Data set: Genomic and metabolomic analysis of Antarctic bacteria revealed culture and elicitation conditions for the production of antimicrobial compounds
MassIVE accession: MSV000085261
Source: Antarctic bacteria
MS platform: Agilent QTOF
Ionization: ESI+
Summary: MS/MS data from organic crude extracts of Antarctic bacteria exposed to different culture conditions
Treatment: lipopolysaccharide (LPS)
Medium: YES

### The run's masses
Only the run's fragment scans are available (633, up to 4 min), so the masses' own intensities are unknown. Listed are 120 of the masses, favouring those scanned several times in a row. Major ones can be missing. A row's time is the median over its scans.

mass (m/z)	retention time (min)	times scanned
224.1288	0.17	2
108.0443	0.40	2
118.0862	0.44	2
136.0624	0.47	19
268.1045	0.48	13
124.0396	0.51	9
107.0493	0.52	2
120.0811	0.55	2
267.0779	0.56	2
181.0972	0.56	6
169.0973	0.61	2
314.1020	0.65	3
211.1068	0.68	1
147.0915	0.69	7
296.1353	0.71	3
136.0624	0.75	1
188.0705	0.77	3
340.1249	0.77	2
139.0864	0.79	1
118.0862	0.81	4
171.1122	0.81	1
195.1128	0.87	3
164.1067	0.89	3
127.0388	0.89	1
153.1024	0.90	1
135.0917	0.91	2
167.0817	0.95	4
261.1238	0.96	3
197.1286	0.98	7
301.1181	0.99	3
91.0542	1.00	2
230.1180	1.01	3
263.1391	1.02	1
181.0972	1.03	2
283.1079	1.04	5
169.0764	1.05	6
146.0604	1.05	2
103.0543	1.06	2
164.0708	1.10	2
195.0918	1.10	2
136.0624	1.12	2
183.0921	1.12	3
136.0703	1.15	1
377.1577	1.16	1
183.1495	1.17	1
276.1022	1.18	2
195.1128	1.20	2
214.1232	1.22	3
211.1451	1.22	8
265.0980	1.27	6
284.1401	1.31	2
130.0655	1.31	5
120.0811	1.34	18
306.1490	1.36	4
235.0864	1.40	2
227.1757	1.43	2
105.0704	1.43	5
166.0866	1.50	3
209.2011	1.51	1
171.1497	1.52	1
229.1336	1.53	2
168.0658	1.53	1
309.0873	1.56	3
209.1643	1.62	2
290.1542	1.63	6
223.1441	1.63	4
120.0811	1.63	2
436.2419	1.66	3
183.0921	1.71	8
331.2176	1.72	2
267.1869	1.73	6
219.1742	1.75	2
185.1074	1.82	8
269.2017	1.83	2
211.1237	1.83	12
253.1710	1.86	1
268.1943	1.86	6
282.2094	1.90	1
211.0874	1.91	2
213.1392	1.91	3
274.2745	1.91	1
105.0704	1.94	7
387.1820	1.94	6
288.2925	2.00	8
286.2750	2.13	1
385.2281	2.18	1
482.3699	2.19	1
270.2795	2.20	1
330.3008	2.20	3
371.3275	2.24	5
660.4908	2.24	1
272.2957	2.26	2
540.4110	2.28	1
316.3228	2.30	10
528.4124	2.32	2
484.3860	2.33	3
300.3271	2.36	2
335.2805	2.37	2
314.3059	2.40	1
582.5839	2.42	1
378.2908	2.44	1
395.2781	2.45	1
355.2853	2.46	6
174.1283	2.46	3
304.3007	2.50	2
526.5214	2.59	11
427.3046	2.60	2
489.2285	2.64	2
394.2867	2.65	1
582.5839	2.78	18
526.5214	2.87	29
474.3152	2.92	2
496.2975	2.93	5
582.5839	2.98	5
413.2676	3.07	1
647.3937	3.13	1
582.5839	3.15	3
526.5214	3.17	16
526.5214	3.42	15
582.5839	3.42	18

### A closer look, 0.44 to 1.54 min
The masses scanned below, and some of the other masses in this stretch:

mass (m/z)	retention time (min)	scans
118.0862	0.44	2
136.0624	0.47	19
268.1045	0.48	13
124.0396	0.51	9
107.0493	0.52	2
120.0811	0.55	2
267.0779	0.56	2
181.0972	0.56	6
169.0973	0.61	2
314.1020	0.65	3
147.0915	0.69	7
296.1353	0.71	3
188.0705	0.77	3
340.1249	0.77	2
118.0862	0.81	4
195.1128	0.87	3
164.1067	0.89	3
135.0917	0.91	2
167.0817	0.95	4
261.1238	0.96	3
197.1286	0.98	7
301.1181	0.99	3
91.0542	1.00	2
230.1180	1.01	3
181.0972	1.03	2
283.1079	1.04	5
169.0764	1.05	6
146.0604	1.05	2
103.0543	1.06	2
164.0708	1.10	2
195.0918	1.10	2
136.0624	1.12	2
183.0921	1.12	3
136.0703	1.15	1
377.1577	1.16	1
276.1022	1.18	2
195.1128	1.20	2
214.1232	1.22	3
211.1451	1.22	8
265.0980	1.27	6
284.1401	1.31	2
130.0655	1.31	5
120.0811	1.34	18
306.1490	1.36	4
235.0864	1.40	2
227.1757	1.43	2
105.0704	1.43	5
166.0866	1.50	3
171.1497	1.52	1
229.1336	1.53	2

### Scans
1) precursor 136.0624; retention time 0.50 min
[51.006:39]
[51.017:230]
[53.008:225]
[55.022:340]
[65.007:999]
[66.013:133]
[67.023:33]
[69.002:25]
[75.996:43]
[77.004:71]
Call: Best ion formula, uncertain: C5H6N5+. This scan alone may not settle the call. Some main peaks are unassigned, so the spectrum may be mixed.

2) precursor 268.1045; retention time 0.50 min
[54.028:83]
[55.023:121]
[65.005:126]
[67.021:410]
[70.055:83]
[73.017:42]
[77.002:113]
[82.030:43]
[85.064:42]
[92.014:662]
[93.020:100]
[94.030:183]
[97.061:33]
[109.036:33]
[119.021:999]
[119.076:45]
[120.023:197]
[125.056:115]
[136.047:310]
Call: Tentatively Adenosine, Nc1ncnc2c1ncn2C1OC(CO)C(O)C1O (C10H13N5O4, [M+H]+). This scan alone may not settle the call. (p = 0.70).
Candidates for C10H13N5O4 [M+H]+, with the chance of each: Adenosine, Nc1ncnc2c1ncn2C1OC(CO)C(O)C1O 0.70; not listed 0.30
Fragment ions: 82.030 C4H4NO+; 85.064 C5H9O+; 125.056 C2H9N2O4+

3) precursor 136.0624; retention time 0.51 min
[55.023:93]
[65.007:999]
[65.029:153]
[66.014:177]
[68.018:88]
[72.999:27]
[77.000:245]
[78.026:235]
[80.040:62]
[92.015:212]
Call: Best ion formula, uncertain: C5H6N5+. This scan alone may not settle the call. Some main peaks are unassigned, so the spectrum may be mixed.

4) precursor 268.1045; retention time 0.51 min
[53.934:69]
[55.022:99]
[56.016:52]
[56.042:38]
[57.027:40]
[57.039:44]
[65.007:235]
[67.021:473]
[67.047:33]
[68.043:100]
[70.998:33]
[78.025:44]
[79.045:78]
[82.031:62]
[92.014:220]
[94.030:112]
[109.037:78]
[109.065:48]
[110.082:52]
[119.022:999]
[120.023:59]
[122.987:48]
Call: C10H14N5O4+; most likely C10H13N5O4 as [M+H]+. No structure assigned. This scan alone may not settle the call. (p = 0.75).
Fragment ions: 109.065 C7H9O+

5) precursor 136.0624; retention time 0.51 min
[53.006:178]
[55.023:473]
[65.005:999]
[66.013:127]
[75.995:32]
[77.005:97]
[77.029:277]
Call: Best ion formula, uncertain: C5H6N5+. This scan alone may not settle the call. Some main peaks are unassigned, so the spectrum may be mixed.

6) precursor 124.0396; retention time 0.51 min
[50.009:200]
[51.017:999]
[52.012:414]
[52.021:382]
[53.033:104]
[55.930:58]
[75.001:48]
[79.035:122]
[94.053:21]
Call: Ion formula C6H6NO2+; adduct and structure open. This scan alone may not settle the call. Some main peaks are unassigned, so the spectrum may be mixed.

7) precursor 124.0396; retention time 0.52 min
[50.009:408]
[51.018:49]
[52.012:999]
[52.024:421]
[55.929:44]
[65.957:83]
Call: Ion formula C6H6NO2+; adduct and structure open. This scan alone may not settle the call. Some main peaks are unassigned, so the spectrum may be mixed.

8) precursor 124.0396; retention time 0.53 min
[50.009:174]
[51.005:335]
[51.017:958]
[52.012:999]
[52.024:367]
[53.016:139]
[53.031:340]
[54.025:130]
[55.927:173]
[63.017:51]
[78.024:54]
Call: Ion formula C6H6NO2+; adduct and structure open. This scan alone may not settle the call. Some main peaks are unassigned, so the spectrum may be mixed.

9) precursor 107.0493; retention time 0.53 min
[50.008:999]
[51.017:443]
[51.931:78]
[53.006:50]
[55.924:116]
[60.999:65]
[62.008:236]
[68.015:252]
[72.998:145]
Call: Best ion formula, uncertain: C7H7O+. Some main peaks are unassigned, so the spectrum may be mixed.

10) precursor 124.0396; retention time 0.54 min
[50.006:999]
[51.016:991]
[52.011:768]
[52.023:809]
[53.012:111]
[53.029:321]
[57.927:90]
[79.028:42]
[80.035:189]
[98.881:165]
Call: Ion formula C6H6NO2+; adduct and structure open. This scan alone may not settle the call. Some main peaks are unassigned, so the spectrum may be mixed.

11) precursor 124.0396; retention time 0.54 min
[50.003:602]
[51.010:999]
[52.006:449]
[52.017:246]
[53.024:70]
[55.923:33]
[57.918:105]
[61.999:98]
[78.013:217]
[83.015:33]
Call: Tentatively Picolinic acid, O=C(O)c1ccccn1 or a related isomer (C6H5NO2, [M+H]+). (p = 0.56). Class: Pyridines and derivatives. This scan alone may not settle the call.
Candidates for C6H5NO2 [M+H]+, with the chance of each: Picolinic acid, O=C(O)c1ccccn1 0.43; nicotinic acid, O=C(O)c1cccnc1 0.12; Nitrobenzene, O=[N+]([O-])c1ccccc1 0.04; not listed 0.41
Fragment ions: 50.003 C3N+; 52.017 C3H2N+

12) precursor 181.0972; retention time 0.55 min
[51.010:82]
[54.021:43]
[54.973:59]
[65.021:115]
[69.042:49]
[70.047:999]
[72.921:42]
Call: Best ion formula, uncertain: C9H13N2O2+. This scan alone may not settle the call. Some main peaks are unassigned, so the spectrum may be mixed.

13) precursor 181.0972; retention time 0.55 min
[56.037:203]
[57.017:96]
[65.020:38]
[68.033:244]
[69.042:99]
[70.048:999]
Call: Best ion formula, uncertain: C9H13N2O2+. This scan alone may not settle the call. Some main peaks are unassigned, so the spectrum may be mixed.

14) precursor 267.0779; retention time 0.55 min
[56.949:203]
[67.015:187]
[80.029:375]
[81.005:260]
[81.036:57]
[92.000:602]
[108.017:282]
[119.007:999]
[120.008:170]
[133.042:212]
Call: Best ion formula, uncertain: C15H11N2O3+. This scan alone may not settle the call. Some main peaks are unassigned, so the spectrum may be mixed.

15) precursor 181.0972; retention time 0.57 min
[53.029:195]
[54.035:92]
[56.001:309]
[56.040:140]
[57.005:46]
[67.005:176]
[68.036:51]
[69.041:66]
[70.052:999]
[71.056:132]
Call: Best ion formula, uncertain: C9H13N2O2+. This scan alone may not settle the call. (p = 0.81)

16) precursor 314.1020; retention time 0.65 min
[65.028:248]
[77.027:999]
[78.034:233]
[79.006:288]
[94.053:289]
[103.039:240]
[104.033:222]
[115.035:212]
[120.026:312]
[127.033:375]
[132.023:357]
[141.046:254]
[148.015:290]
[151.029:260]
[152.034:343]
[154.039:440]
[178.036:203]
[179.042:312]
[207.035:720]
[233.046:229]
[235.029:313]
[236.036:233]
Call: By mass alone: 104.033 C3H6NO3+, 103.039 C4H7O3+, 78.034 C5H4N+.

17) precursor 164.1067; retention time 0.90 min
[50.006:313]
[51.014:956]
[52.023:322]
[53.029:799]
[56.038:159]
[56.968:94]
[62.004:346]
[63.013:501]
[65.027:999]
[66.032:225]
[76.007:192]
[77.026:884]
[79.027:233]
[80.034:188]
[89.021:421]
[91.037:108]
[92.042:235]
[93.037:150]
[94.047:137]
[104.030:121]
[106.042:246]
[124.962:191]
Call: Best ion formula, uncertain: C10H14NO+. Some main peaks are unassigned, so the spectrum may be mixed.

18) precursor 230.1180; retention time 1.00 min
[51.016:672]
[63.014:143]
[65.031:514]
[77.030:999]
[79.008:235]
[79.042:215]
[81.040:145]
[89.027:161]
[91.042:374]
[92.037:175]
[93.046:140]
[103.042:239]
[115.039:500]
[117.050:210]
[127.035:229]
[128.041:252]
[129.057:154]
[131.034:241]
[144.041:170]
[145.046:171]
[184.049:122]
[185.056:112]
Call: Best ion formula, uncertain: C14H16NO2+. This scan alone may not settle the call. Some main peaks are unassigned, so the spectrum may be mixed.

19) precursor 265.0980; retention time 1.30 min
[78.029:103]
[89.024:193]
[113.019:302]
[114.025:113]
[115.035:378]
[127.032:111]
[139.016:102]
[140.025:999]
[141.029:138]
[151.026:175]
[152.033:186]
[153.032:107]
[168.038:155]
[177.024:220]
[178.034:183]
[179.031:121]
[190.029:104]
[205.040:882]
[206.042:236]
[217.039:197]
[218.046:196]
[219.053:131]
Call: C16H13N2O2+; most likely C16H12N2O2 as [M+H]+. No structure assigned. This scan alone may not settle the call. (p = 0.79).
Candidates for C16H12N2O2 [M+H]+, with the chance of each: Perlolyrine, OCc1ccc(-c2nccc3c2[nH]c2ccccc23)o1 0.34; OCc1ccc(-c2nccc3[nH]c4ccccc4c23)o1 0.03; not listed 0.63

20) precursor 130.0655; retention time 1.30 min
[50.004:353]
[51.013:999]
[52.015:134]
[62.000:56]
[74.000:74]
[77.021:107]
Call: Ion formula C9H8N+; adduct and structure open. This scan alone may not settle the call. Some main peaks are unassigned, so the spectrum may be mixed.

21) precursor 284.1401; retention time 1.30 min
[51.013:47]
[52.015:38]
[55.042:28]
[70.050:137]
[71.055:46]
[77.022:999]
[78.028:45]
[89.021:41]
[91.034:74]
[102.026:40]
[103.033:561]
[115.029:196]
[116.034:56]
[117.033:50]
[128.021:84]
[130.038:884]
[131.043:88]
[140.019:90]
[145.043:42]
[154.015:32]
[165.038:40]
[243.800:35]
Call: [M+H]+ of C16H17N3O2; probably cyclo(L-Trp-L-Pro), O=C1NC(Cc2c[nH]c3ccccc23)C(=O)N2CCCC12 or a near isomer. This scan alone may not settle the call. (p = 0.74).
Fragment ions: 130.038 C7H4N3+

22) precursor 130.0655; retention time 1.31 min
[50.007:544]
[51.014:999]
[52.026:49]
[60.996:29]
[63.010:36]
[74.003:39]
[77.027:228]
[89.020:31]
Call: Best ion formula, uncertain: C9H8N+. Some main peaks are unassigned, so the spectrum may be mixed.

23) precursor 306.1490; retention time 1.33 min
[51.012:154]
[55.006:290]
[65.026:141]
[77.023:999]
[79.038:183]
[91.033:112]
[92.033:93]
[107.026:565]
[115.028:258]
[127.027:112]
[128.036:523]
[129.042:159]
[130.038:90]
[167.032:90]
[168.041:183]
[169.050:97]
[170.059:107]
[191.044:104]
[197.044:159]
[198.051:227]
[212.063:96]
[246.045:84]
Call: By mass alone: 79.038 C2H7O3+, 77.023 C2H5O3+.

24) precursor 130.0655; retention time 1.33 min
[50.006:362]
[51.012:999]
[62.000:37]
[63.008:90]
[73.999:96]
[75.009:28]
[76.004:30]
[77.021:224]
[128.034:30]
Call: Best ion formula, uncertain: C9H8N+. This scan alone may not settle the call. Some main peaks are unassigned, so the spectrum may be mixed.

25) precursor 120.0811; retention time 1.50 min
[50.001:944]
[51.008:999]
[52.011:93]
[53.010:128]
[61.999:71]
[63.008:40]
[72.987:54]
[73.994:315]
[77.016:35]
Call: Best ion formula, uncertain: C8H10N+. This scan alone may not settle the call. Some main peaks are unassigned, so the spectrum may be mixed.

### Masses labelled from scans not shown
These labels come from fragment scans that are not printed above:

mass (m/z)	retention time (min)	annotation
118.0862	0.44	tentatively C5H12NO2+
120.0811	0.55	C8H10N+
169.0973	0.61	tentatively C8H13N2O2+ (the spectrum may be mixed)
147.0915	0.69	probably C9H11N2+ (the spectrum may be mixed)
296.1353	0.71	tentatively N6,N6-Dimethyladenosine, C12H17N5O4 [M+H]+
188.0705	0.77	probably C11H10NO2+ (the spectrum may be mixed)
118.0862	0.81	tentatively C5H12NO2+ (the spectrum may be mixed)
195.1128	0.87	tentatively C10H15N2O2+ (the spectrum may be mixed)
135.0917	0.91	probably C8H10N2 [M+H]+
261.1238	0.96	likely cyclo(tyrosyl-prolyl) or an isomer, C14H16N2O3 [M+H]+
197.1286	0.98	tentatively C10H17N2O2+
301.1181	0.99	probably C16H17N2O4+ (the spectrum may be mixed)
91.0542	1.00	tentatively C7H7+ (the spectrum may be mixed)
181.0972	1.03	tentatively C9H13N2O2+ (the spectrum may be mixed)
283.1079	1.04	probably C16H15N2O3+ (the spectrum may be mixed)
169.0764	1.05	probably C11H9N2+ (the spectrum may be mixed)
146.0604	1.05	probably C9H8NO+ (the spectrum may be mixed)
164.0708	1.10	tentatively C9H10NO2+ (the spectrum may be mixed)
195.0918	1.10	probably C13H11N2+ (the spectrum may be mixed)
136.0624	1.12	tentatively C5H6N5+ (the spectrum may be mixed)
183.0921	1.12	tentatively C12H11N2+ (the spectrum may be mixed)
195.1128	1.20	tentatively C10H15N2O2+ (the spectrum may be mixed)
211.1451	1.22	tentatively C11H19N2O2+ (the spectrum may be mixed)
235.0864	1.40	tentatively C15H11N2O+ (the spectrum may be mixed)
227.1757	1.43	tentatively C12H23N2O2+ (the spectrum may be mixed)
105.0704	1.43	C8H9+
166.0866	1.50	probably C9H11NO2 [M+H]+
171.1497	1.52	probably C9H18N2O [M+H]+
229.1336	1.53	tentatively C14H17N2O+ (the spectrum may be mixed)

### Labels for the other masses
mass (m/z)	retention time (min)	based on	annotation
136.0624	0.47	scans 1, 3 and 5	tentatively C5H6N5+ (the spectrum may be mixed)
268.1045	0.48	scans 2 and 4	tentatively Adenosine, C10H13N5O4 [M+H]+
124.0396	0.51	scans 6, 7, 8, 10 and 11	tentatively Picolinic acid or an isomer, C6H5NO2 [M+H]+
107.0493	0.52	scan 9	tentatively C7H7O+ (the spectrum may be mixed)
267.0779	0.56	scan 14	tentatively C15H11N2O3+ (the spectrum may be mixed)
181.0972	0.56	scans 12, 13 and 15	tentatively C9H13N2O2+ (the spectrum may be mixed)
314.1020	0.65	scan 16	unlabelled
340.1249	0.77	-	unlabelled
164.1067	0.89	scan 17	tentatively C10H14NO+ (the spectrum may be mixed)
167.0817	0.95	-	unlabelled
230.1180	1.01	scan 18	tentatively C14H16NO2+ (the spectrum may be mixed)
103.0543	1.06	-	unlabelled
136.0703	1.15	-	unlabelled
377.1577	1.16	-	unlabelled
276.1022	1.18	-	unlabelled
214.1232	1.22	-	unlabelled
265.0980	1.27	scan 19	probably C16H12N2O2 [M+H]+
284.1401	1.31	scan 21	likely cyclo(L-Trp-L-Pro) or an isomer, C16H17N3O2 [M+H]+
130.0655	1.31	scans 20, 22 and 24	probably C9H8N+ (the spectrum may be mixed)
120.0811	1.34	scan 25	tentatively C8H10N+ (the spectrum may be mixed)
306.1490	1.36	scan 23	unlabelled